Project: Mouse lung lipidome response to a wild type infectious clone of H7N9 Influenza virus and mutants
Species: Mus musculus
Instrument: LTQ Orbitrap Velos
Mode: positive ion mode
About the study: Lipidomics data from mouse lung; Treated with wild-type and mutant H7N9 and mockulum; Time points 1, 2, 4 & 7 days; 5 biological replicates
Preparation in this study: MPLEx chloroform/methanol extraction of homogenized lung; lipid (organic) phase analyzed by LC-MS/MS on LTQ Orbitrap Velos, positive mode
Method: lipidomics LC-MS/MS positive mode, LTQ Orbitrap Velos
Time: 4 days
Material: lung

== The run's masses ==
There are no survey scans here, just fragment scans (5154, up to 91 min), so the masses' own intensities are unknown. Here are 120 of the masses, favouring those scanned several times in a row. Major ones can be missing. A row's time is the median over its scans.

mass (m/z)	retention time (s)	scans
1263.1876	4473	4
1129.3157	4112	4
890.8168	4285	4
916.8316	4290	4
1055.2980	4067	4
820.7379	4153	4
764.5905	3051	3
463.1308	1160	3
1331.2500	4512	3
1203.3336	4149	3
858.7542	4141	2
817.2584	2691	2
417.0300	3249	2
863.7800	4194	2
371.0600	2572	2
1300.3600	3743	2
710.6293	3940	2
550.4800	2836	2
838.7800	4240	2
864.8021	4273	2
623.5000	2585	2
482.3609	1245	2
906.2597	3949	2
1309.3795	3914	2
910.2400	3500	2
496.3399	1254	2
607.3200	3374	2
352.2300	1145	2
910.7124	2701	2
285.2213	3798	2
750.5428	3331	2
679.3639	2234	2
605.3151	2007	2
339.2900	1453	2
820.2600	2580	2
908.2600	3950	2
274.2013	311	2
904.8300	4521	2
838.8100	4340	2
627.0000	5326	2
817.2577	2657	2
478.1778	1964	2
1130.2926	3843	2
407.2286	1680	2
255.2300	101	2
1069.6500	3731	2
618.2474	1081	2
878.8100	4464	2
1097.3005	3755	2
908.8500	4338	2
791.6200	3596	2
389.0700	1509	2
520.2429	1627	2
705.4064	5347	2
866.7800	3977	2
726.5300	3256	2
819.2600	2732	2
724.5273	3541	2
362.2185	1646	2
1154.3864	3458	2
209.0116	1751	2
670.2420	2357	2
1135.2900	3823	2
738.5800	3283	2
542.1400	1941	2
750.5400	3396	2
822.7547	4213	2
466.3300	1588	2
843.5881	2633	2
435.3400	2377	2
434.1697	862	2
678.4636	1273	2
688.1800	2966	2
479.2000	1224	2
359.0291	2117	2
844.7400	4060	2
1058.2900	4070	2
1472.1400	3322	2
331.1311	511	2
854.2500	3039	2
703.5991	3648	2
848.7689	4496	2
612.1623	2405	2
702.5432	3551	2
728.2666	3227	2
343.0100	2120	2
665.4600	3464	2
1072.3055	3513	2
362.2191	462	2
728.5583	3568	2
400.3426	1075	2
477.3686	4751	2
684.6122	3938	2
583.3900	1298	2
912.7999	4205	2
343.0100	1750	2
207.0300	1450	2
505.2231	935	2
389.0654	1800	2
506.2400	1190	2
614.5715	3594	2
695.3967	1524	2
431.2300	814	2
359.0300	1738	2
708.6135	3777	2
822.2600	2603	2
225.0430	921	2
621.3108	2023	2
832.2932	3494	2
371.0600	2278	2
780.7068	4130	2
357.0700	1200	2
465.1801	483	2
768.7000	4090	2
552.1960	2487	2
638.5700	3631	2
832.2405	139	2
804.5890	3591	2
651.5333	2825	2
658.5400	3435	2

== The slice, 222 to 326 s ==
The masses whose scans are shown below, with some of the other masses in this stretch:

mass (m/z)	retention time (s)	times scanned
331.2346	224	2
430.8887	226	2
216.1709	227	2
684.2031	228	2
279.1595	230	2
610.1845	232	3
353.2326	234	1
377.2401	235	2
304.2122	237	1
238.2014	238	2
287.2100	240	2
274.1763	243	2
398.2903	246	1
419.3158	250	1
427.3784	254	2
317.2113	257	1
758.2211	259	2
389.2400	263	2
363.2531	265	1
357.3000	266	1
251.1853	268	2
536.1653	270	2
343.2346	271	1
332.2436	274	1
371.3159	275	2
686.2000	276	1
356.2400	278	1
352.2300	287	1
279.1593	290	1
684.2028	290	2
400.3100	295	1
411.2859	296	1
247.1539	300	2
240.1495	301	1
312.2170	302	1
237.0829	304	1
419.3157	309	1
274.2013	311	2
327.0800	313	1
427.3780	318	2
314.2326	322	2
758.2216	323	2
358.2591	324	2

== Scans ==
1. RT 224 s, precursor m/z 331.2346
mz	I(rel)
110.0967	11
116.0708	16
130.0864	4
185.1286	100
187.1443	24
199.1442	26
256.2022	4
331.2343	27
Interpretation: Small ions: 116.0708 C5H10NO2+, 110.0967 C7H12N+. Candidate ion formulas, none certain: C15H31N4O4+ 0.43.

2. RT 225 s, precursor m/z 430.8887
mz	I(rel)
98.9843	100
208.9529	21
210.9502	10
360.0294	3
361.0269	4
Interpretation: Likely inorganic or metal-containing ion. (p = 0.80)

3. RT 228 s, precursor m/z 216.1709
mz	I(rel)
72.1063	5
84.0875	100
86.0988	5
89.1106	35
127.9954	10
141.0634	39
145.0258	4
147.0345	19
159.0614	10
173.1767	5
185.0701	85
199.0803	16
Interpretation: The ion is C10H22N3O2+. A better scan would help confirm this. Some main peaks are unassigned, so the spectrum may be mixed.

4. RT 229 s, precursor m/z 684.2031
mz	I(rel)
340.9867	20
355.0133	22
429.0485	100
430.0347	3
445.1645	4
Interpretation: Likely siloxane background ion. A better scan would help confirm this. (p = 0.93)

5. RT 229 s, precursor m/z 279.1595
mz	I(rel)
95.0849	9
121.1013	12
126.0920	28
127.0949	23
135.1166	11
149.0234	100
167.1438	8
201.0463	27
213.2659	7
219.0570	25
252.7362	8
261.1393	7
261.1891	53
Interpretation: Likely formula C16H22O4 ([M+H]+, ion C16H23O4+).

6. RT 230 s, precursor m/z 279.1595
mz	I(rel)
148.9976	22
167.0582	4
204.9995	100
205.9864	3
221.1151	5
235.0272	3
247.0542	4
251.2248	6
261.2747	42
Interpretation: The ion is C16H23O4+. A better scan would help confirm this. Some main peaks are unassigned, so the spectrum may be mixed.

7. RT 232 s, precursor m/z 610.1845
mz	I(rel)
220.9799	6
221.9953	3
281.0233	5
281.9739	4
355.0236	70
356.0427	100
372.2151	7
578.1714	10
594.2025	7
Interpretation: Likely siloxane background ion. A better scan would help confirm this. (p = 0.93)

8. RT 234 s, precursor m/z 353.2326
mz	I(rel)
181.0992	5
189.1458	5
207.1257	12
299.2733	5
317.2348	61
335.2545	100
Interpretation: The ion is C20H33O5+. A better scan would help confirm this. Some main peaks are unassigned, so the spectrum may be mixed.

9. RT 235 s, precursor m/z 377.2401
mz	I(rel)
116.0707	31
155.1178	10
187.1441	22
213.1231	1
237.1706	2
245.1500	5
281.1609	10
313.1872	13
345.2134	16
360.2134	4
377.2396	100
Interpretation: [M+H]+ of C16H32N4O6; best candidate, uncertain: COC(=O)NCCCNCCCCN(CCCNC(=O)OC)C(=O)OC. (p = 0.70).
Ranked candidates for C16H32N4O6 [M+H]+: COC(=O)NCCCNCCCCN(CCCNC(=O)OC)C(=O)OC (0.70) | none of these (0.30)
Annotated peaks: 377.2396: C16H33N4O6+ precursor | 360.2134: C16H30N3O6+ | 345.2134: C15H29N4O5+ | 313.1872: C14H25N4O4+ | 281.1609: C13H21N4O3+ | 245.1500: C11H21N2O4+ | 237.1706: C11H25O5+ | 213.1231: C10H17N2O3+ | 187.1441: C9H19N2O2+ | 155.1178: C8H15N2O+ | 116.0707: C5H10NO2+

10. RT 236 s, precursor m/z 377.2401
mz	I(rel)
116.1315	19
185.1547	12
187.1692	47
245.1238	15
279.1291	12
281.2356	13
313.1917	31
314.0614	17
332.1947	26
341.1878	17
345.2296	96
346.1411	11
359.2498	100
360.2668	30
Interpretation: Ion formula probably C16H33N4O6+. A better scan would help confirm this. Some main peaks are unassigned, so the spectrum may be mixed.

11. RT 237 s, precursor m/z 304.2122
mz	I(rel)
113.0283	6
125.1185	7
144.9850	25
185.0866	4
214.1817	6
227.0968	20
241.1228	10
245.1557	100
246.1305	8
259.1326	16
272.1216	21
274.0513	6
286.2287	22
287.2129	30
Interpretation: The ion is C15H30NO5+. A better scan would help confirm this. Some main peaks are unassigned, so the spectrum may be mixed.

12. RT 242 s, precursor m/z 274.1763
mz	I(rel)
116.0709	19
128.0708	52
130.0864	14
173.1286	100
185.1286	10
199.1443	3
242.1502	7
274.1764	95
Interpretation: Ion formula probably C12H24N3O4+. (p = 0.80).
Annotated peaks: 274.1764: C12H24N3O4+ precursor | 242.1502: C11H20N3O3+ | 185.1286: C9H17N2O2+ | 173.1286: C8H17N2O2+ | 130.0864: C6H12NO2+ | 128.0708: C6H10NO2+ | 116.0709: C5H10NO2+

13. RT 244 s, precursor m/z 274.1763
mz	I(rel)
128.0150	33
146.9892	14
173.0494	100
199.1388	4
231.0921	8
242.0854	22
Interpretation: Ion formula probably C12H24N3O4+. A better scan would help confirm this. Some main peaks are unassigned, so the spectrum may be mixed.

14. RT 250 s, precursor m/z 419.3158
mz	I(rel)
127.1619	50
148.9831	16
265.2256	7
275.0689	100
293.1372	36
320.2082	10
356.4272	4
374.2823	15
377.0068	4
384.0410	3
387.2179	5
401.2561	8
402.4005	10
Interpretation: Ion formula probably C26H43O4+. A better scan would help confirm this. Some main peaks are unassigned, so the spectrum may be mixed.

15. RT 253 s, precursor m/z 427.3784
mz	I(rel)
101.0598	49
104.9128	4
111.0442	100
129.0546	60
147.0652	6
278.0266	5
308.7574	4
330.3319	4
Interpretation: Likely formula C26H50O4 ([M+H]+, ion C26H51O4+). (p = 0.99).
Ranked candidates for C26H50O4 [M+H]+: bis(8-methylnonyl) hexanedioate, CC(C)CCCCCCCOC(=O)CCCCC(=O)OCCCCCCCC(C)C (0.21) | didecyl hexanedioate, CCCCCCCCCCOC(=O)CCCCC(=O)OCCCCCCCCCC (0.08) | bis(5-methyl-2-propan-2-ylhexyl) hexanedioate, CC(C)CCC(COC(=O)CCCCC(=O)OCC(CCC(C)C)C(C)C)C(C)C (0.03) | none of these (0.68)
Annotated peaks: 147.0652: C6H11O4+ | 129.0546: C6H9O3+ | 111.0442: C6H7O2+ | 101.0598: C5H9O2+

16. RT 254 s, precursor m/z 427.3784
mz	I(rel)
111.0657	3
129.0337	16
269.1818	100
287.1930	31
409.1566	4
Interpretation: The ion is C26H51O4+. A better scan would help confirm this. Some main peaks are unassigned, so the spectrum may be mixed.

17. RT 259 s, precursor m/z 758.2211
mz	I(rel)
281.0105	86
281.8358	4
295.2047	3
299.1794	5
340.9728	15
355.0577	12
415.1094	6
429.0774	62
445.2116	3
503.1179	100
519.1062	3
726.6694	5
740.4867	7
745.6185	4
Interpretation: Likely siloxane background ion. A better scan would help confirm this. (p = 0.93)

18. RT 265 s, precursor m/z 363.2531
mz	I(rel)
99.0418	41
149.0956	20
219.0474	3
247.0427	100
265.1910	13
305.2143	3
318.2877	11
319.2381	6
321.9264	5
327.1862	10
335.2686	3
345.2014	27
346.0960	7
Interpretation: Ion formula probably C22H35O4+. Some main peaks are unassigned, so the spectrum may be mixed.

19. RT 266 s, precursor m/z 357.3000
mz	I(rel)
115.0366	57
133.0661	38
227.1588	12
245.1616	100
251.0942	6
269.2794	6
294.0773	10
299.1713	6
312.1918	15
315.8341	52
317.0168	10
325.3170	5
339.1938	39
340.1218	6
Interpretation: Ion formula probably C21H41O4+. A better scan would help confirm this. Some main peaks are unassigned, so the spectrum may be mixed.

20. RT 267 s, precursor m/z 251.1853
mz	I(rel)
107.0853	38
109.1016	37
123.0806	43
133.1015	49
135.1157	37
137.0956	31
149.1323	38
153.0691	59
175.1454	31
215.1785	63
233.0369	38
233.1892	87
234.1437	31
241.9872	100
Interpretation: No annotation.

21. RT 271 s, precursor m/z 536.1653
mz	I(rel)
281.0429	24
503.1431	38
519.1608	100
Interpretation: Likely siloxane background ion. A better scan would help confirm this. (p = 0.93)

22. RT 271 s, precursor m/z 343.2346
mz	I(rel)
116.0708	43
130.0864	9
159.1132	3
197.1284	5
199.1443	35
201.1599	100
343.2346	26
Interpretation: Small ions: 116.0708 C5H10NO2+. Candidate ion formulas, none certain: C16H31N4O4+ 0.36.

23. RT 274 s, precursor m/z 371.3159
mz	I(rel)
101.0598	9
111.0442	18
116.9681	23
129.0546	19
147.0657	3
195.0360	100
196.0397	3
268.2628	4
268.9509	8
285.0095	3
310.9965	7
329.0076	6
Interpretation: The ion is C22H43O4+. Some main peaks are unassigned, so the spectrum may be mixed.

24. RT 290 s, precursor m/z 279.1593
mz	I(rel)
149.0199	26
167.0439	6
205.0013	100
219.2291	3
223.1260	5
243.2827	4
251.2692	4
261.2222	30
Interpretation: The ion is C16H23O4+. A better scan would help confirm this. Some main peaks are unassigned, so the spectrum may be mixed.

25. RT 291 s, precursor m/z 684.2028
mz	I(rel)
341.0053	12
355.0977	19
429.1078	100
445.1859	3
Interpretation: Likely siloxane background ion. A better scan would help confirm this. (p = 0.93)

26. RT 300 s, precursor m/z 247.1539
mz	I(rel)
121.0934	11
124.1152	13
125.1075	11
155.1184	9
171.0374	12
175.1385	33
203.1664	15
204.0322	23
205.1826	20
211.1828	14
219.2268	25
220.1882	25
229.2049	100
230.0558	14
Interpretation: Small ions: 155.1184 C8H15N2O+, 125.1075 C7H13N2+.

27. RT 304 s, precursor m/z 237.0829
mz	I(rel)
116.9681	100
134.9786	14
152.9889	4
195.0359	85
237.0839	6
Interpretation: Likely inorganic or metal-containing ion. (p = 0.93)

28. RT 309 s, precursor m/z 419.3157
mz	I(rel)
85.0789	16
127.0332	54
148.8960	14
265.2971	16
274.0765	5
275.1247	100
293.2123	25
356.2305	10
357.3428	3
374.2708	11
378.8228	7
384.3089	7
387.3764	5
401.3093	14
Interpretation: Ion formula probably C26H43O4+. Some main peaks are unassigned, so the spectrum may be mixed.

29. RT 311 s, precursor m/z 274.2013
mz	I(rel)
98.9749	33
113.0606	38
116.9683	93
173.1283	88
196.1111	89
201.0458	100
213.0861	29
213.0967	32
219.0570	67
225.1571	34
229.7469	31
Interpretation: Ion formula probably C14H28NO4+. A better scan would help confirm this.

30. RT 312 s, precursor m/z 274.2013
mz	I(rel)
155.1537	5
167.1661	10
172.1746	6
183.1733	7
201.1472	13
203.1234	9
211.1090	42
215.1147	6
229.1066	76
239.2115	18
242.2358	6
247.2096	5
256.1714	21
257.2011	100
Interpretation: Ion formula probably C14H28NO4+. A better scan would help confirm this. Some main peaks are unassigned, so the spectrum may be mixed.

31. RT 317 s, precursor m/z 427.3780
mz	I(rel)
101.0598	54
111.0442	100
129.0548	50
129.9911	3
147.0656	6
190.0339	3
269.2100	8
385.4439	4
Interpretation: Likely formula C26H50O4 ([M+H]+, ion C26H51O4+). (p = 0.99). Likely class: Fatty Acyls.
Ranked candidates for C26H50O4 [M+H]+: bis(8-methylnonyl) hexanedioate, CC(C)CCCCCCCOC(=O)CCCCC(=O)OCCCCCCCC(C)C (0.21) | didecyl hexanedioate, CCCCCCCCCCOC(=O)CCCCC(=O)OCCCCCCCCCC (0.08) | bis(5-methyl-2-propan-2-ylhexyl) hexanedioate, CC(C)CCC(COC(=O)CCCCC(=O)OCC(CCC(C)C)C(C)C)C(C)C (0.03) | none of these (0.68)
Annotated peaks: 269.2100: C16H29O3+ | 147.0656: C6H11O4+ | 129.0548: C6H9O3+ | 111.0442: C6H7O2+ | 101.0598: C5H9O2+

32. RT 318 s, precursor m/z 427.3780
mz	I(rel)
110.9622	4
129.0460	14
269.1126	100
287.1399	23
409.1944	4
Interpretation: The ion is C26H51O4+. A better scan would help confirm this. Some main peaks are unassigned, so the spectrum may be mixed.

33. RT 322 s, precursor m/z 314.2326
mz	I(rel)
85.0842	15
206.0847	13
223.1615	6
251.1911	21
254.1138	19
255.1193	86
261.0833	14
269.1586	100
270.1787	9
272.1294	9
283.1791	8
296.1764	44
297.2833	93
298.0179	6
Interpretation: The ion is C17H32NO4+. A better scan would help confirm this. Some main peaks are unassigned, so the spectrum may be mixed.

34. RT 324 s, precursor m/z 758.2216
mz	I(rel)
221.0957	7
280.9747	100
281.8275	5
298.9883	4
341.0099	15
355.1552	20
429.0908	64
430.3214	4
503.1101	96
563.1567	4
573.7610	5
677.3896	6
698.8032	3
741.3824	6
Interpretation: Likely siloxane background ion. A better scan would help confirm this. (p = 0.93)

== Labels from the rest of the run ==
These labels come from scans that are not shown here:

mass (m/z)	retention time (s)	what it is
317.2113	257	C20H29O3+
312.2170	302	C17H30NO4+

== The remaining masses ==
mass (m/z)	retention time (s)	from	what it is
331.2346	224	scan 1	unlabelled
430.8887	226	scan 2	probably an inorganic or metal-containing ion
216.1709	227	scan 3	probably C10H22N3O2+ (the spectrum may be mixed)
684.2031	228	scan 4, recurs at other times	probably a siloxane background ion (perhaps background, or a peak's tail)
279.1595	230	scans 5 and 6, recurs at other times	probably C16H22O4 [M+H]+ (perhaps background, or a peak's tail)
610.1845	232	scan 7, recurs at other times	probably a siloxane background ion (perhaps background, or a peak's tail)
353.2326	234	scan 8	probably C20H33O5+ (the spectrum may be mixed)
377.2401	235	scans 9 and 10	tentatively COC(=O)NCCCNCCCCN(CCCNC(=O)OC)C(=O)OC, C16H32N4O6 [M+H]+
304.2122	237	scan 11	probably C15H30NO5+ (the spectrum may be mixed)
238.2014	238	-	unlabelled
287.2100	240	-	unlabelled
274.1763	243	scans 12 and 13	tentatively C12H24N3O4+
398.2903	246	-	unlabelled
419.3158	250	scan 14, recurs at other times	tentatively C26H43O4+ (the spectrum may be mixed) (perhaps background, or a peak's tail)
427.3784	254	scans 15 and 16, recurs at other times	probably C26H50O4 [M+H]+ (perhaps background, or a peak's tail)
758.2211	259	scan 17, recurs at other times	probably a siloxane background ion (perhaps background, or a peak's tail)
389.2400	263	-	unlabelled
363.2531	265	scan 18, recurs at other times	tentatively C22H35O4+ (the spectrum may be mixed) (perhaps background, or a peak's tail)
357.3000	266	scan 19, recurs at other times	tentatively C21H41O4+ (the spectrum may be mixed) (perhaps background, or a peak's tail)
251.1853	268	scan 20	unlabelled
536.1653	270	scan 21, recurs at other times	probably a siloxane background ion (perhaps background, or a peak's tail)
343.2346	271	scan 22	unlabelled
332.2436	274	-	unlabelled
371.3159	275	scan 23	probably C22H43O4+ (the spectrum may be mixed)
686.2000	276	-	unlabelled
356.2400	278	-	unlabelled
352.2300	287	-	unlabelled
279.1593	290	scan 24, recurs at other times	probably C16H23O4+ (the spectrum may be mixed) (perhaps background, or a peak's tail)
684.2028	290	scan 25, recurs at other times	probably a siloxane background ion (perhaps background, or a peak's tail)
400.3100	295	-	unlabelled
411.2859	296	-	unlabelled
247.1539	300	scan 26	unlabelled
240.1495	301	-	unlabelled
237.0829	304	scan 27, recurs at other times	probably an inorganic or metal-containing ion (perhaps background, or a peak's tail)
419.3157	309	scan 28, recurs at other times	tentatively C26H43O4+ (the spectrum may be mixed) (perhaps background, or a peak's tail)
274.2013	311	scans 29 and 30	tentatively C14H28NO4+
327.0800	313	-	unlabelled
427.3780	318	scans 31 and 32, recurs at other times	probably C26H50O4 [M+H]+ (perhaps background, or a peak's tail)
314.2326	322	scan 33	probably C17H32NO4+ (the spectrum may be mixed)
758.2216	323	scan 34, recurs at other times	probably a siloxane background ion (perhaps background, or a peak's tail)
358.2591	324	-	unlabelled